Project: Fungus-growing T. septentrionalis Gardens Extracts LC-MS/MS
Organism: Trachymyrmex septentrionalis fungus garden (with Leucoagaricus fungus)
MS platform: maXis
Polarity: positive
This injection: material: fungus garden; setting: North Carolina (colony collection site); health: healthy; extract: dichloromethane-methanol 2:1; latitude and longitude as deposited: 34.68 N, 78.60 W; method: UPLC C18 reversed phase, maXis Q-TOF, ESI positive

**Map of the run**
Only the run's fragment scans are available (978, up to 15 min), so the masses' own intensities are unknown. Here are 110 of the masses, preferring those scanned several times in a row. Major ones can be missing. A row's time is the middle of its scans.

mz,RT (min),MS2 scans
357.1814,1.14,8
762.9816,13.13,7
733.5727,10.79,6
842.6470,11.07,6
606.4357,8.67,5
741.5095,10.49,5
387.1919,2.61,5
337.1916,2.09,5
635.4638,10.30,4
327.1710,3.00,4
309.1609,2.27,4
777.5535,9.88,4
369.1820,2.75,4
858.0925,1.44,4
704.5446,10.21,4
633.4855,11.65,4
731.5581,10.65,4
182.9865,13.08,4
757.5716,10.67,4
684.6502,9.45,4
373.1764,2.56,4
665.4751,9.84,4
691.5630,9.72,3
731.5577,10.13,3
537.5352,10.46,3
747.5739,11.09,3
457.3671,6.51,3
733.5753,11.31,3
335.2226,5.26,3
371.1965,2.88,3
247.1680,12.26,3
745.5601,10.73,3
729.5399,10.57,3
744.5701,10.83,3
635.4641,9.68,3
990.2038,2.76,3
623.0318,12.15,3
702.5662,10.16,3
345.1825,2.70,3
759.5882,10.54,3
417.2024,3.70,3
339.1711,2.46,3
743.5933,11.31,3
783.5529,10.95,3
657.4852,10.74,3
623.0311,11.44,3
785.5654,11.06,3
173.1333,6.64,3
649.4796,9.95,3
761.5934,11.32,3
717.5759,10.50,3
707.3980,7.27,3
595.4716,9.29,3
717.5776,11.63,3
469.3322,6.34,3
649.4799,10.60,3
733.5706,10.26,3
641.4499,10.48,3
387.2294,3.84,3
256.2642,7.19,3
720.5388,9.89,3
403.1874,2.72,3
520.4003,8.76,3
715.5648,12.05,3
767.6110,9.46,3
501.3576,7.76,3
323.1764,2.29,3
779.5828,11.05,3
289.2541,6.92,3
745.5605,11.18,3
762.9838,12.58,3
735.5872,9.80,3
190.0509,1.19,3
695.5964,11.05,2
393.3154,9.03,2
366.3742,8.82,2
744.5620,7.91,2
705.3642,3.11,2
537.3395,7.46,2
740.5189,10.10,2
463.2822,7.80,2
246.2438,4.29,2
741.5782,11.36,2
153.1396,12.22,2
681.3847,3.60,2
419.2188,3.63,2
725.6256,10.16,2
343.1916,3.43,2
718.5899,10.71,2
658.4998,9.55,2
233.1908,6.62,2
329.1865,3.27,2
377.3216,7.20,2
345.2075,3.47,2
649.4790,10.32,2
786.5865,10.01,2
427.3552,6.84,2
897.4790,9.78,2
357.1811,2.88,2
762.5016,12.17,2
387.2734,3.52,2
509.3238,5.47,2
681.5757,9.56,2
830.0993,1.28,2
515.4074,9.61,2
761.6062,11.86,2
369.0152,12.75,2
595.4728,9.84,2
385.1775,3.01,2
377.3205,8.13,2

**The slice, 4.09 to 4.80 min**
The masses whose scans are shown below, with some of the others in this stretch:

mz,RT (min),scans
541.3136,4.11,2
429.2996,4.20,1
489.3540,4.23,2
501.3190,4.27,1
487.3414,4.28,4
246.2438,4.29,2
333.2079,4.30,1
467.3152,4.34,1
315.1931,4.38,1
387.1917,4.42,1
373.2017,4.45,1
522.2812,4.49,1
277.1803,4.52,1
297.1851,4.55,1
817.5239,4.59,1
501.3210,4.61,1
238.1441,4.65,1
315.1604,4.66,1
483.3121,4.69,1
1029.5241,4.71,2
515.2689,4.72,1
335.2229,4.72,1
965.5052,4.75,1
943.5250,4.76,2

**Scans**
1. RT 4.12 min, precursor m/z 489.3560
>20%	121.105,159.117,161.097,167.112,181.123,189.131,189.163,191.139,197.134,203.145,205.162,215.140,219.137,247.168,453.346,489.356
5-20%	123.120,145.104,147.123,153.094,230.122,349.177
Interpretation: Ion formula C30H49O5+; adduct and structure open. Much of the strong signal is not assigned to this ion.

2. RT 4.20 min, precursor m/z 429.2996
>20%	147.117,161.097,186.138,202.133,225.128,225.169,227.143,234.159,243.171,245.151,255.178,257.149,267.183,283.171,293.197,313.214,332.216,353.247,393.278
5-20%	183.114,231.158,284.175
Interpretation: Best ion formula, uncertain: C27H41O4+. Much of the strong signal is not assigned to this ion.

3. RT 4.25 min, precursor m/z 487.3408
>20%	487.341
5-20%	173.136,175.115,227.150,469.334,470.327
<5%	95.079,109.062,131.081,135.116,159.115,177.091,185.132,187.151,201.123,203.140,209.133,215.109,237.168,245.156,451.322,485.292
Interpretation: Ion formula C30H47O5+; adduct and structure open.

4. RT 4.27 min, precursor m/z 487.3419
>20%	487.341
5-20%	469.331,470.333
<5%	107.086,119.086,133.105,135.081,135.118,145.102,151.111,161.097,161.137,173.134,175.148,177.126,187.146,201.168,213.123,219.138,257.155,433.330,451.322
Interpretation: Ion formula C30H47O5+; adduct and structure open.
Ranked candidates for C30H46O5 [M+H]+: Quillaic acid, CC1(C)CCC2(C(=O)O)C(O)CC3(C)C(=CCC4C5(C)CCC(O)C(C)(C=O)C5CCC43C)C2C1: 0.11; something else: 0.89
Peak assignments: 107.086 = C8H11+; 119.086 = C9H11+; 135.081 = C9H11O+; 145.102 = C11H13+; 151.111 = C10H15O+; 161.097 = C11H13O+; 173.134 = C13H17+; 175.148 = C13H19+; 177.126 = C12H17O+; 219.138 = C14H19O2+; 257.155 = C17H21O2+; 433.330 = C27H45O4+ loss of C3H2O; 451.322 = C30H43O3+ loss of 2 H2O; 469.331 = C30H45O4+ loss of H2O; 487.341 = C30H47O5+ precursor

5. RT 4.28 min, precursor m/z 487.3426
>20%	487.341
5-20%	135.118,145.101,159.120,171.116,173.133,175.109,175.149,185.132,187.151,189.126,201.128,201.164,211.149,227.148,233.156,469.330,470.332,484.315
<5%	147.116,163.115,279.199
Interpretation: Ion formula C30H47O5+; adduct and structure open.

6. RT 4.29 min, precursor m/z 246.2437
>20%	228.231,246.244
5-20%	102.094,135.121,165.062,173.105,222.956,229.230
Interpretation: Best ion formula, uncertain: C14H32NO2+.

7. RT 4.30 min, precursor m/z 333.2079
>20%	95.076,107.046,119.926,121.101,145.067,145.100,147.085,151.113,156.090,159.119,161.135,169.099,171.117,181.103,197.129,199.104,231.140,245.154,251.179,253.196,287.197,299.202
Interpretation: Best ion formula, uncertain: C20H29O4+. This scan alone may not settle the call. Much of the strong signal is not assigned to this ion.

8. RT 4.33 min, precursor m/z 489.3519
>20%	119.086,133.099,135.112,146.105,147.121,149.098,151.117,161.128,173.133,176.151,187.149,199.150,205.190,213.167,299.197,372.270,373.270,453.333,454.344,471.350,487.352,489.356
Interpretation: Mass differences fit 2 H2O to 453.333. Fragments with one fitting formula: 173.133 C13H17+, 135.112 C5H15N2O2+, 119.086 C9H11+.

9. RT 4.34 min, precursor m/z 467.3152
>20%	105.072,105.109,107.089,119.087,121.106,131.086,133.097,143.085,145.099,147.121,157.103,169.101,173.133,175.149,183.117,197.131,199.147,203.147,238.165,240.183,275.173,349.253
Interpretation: Best ion formula, uncertain: C30H43O4+. Much of the strong signal is not assigned to this ion.

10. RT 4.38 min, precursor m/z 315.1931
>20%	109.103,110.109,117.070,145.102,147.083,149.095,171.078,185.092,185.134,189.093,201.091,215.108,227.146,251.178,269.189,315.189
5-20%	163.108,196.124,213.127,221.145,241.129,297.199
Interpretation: Ion formula C20H27O3+; adduct and structure open. This scan alone may not settle the call. Much of the strong signal is not assigned to this ion.

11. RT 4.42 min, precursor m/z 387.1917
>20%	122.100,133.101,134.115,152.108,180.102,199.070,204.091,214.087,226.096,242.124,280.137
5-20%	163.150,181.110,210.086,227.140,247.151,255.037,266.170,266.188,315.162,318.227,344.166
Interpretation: Ion C21H27N2O5+, likely [M+H]+ of C21H26N2O5; structure open.
Peak assignments: 133.101 = C10H13+; 152.108 = C9H14NO+; 180.102 = C10H14NO2+; 181.110 = C10H15NO2+•; 199.070 = C8H11N2O4+ loss of C13H16O; 204.091 = C11H12N2O2+•; 214.087 = C13H12NO2+ loss of C8H15NO3; 226.096 = C10H14N2O4+•; 227.140 = C11H19N2O3+ loss of C10H8O2; 242.124 = C11H18N2O4+•; 315.162 = C19H23O4+ loss of C2H4N2O

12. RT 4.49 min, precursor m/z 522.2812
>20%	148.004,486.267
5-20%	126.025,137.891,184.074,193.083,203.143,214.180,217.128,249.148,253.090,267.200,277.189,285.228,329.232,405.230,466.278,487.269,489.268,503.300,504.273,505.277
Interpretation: A weak lead: LPS 18:2, C24H44NO9P, [M+H]+. This spectrum alone may not be enough to confirm it.
Peak assignments: 184.074 = C5H15NO4P+; 203.143 = C14H19O+; 214.180 = C12H24NO2+; 249.148 = C15H21O3+; 267.200 = C19H25N+•; 329.232 = C18H33O5+ loss of C6H12NO4P; 405.230 = C23H33O6+; 504.273 = C24H43NO8P+ loss of H2O; 505.277 = C24H44NO8P+•

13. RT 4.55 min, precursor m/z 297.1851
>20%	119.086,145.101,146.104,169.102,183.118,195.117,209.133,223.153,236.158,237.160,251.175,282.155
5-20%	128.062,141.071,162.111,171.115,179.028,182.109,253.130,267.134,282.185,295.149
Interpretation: Ion formula C20H25O2+; adduct and structure open.
Peak assignments: 119.086 = C9H11+ loss of C11H14O2; 128.062 = C10H8+•; 141.071 = C11H9+ loss of C9H16O2; 145.101 = C11H13+ loss of C9H12O2; 169.102 = C13H13+ loss of C7H12O2; 182.109 = C14H14+•; 183.118 = C14H15+ loss of C6H10O2; 195.117 = C15H15+ loss of C5H10O2; 209.133 = C16H17+ loss of C4H8O2; 236.158 = C18H20+•

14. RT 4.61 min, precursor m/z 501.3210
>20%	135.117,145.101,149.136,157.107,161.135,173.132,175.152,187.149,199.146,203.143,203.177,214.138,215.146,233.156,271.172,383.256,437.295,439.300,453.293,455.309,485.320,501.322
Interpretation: Best ion formula, uncertain: C30H45O6+. Much of the strong signal is not assigned to this ion.

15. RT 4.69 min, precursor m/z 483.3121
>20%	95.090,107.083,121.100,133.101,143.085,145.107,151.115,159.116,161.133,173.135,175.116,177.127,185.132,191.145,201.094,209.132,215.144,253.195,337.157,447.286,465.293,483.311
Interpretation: Fragments with one fitting formula: 161.133 C12H17+.

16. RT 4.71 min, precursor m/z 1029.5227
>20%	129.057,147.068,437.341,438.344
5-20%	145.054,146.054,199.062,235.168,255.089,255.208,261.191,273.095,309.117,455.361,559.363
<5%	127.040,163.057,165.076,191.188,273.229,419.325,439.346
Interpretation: Ion formula C51H81O21+; adduct and structure open. This scan alone may not settle the call.

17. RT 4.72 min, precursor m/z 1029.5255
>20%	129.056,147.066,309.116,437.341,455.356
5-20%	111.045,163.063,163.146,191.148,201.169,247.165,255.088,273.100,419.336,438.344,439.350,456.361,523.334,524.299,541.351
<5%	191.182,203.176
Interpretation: Ion C51H81O21+, likely [M+H]+ of C51H80O21; structure open. Class: Prenol lipids.
Peak assignments: 111.045 = C6H7O2+; 147.066 = C6H11O4+; 255.088 = C12H15O6+; 309.116 = C12H21O9+; 419.336 = C23H47O6+; 437.341 = C30H45O2+; 455.356 = C30H47O3+

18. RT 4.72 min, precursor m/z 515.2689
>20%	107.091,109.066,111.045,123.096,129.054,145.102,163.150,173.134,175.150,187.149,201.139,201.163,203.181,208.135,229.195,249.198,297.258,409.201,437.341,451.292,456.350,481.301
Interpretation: Fragments with one fitting formula: 145.102 C11H13+, 111.045 C6H7O2+, 109.066 C7H9O+.

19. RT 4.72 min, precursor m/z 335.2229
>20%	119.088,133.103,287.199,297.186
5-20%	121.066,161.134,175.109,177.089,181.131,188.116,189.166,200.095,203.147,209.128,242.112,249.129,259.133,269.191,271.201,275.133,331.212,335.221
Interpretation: Mass differences fit C6H10O4 to 189.166.

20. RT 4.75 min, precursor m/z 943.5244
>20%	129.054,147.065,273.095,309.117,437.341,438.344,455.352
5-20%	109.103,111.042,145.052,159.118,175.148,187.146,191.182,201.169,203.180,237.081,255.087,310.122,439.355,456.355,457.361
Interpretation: Ion C48H79O18+, likely [M+H]+ of C48H78O18; structure open. Class: Prenol lipids.
Ranked candidates for C48H78O18 [M+H]+: CC1OC(OC2C(CO)OC(OCC3OC(OC4CCC5(C)C(CCC6(C)C5C=CC57OCC8(CCC(C)(C)CC85)C(O)CC67C)C4(C)CO)C(O)C(O)C3O)C(O)C2O)C(O)C(O)C1O: 0.07; Buddlejasaponin IV, CC1OC(OC2CCC3(C)C(CCC4(C)C3C=CC35OCC6(CCC(C)(C)CC63)C(O)CC45C)C2(C)CO)C(OC2OC(CO)C(O)C(O)C2O)C(OC2OC(CO)C(O)C(O)C2O)C1O: 0.05; something else: 0.88
Peak assignments: 129.054 = C6H9O3+; 147.065 = C6H11O4+; 159.118 = C12H15+; 175.148 = C13H19+; 203.180 = C15H23+; 255.087 = C12H15O6+; 273.095 = C12H17O7+; 309.117 = C12H21O9+; 437.341 = C30H45O2+; 439.355 = C30H47O2+; 455.352 = C30H47O3+

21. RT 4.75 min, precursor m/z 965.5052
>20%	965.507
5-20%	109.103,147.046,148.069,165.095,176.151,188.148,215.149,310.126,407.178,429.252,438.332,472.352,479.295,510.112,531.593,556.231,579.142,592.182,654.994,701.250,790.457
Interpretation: Elutes with scan 20, and together they fit one molecule, C48H78O18, as [M+H]+ there and [M+Na]+ here. So this ion is probably C48H78NaO18+.
Peak assignments: 429.252 = C22H37O8+; 965.507 = C48H78NaO18+ precursor

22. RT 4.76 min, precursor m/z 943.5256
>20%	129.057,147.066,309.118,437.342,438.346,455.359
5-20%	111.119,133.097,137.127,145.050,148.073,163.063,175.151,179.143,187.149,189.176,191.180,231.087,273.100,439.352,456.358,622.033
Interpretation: Ion C48H79O18+, likely [M+H]+ of C48H78O18; structure open. Class: Prenol lipids.
Ranked candidates for C48H78O18 [M+H]+: Buddlejasaponin IV, CC1OC(OC2CCC3(C)C(CCC4(C)C3C=CC35OCC6(CCC(C)(C)CC63)C(O)CC45C)C2(C)CO)C(OC2OC(CO)C(O)C(O)C2O)C(OC2OC(CO)C(O)C(O)C2O)C1O: 0.09; CC1OC(OC2C(CO)OC(OCC3OC(OC4CCC5(C)C(CCC6(C)C5C=CC57OCC8(CCC(C)(C)CC85)C(O)CC67C)C4(C)CO)C(O)C(O)C3O)C(O)C2O)C(O)C(O)C1O: 0.08; something else: 0.83
Peak assignments: 145.050 = C6H9O4+; 147.066 = C6H11O4+; 179.143 = C12H19O+; 187.149 = C14H19+; 191.180 = C14H23+; 231.087 = C10H15O6+; 309.118 = C12H21O9+; 437.342 = C30H45O2+; 456.358 = C30H48O3+•

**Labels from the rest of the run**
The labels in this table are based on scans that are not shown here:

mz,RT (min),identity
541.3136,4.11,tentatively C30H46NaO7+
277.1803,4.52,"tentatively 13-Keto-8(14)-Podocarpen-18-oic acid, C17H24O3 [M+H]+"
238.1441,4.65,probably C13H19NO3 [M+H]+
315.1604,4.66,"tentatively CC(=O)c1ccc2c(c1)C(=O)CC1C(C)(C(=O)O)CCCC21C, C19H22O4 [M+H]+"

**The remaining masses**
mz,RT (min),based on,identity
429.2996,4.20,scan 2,tentatively C27H41O4+ (the spectrum may be mixed)
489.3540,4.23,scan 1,probably C30H49O5+ (the spectrum may be mixed)
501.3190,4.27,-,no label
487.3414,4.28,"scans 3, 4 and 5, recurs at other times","probably C30H47O5+ (perhaps background, or a peak's tail)"
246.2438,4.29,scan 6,tentatively C14H32NO2+
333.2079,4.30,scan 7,tentatively C20H29O4+ (the spectrum may be mixed)
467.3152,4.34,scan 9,tentatively C30H43O4+ (the spectrum may be mixed)
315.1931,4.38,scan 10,probably C20H27O3+ (the spectrum may be mixed)
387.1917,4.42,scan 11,probably C21H26N2O5 [M+H]+
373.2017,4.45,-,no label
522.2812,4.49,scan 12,"tentatively LPS 18:2, C24H44NO9P [M+H]+"
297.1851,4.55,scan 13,C20H25O2+
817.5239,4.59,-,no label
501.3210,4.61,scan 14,tentatively C30H45O6+ (the spectrum may be mixed)
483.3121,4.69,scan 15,no label
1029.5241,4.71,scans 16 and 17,probably C51H80O21 [M+H]+
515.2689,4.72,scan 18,no label
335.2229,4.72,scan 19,no label
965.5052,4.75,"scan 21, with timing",probably [M+Na]+ of the molecule that gives 943.5250 (C48H78O18)
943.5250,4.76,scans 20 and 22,probably C48H78O18 [M+H]+

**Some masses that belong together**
- At 4.76 min, 2 masses probably come from one molecule, C48H78O18: 943.5250 [M+H]+ and 965.5052 [M+Na]+.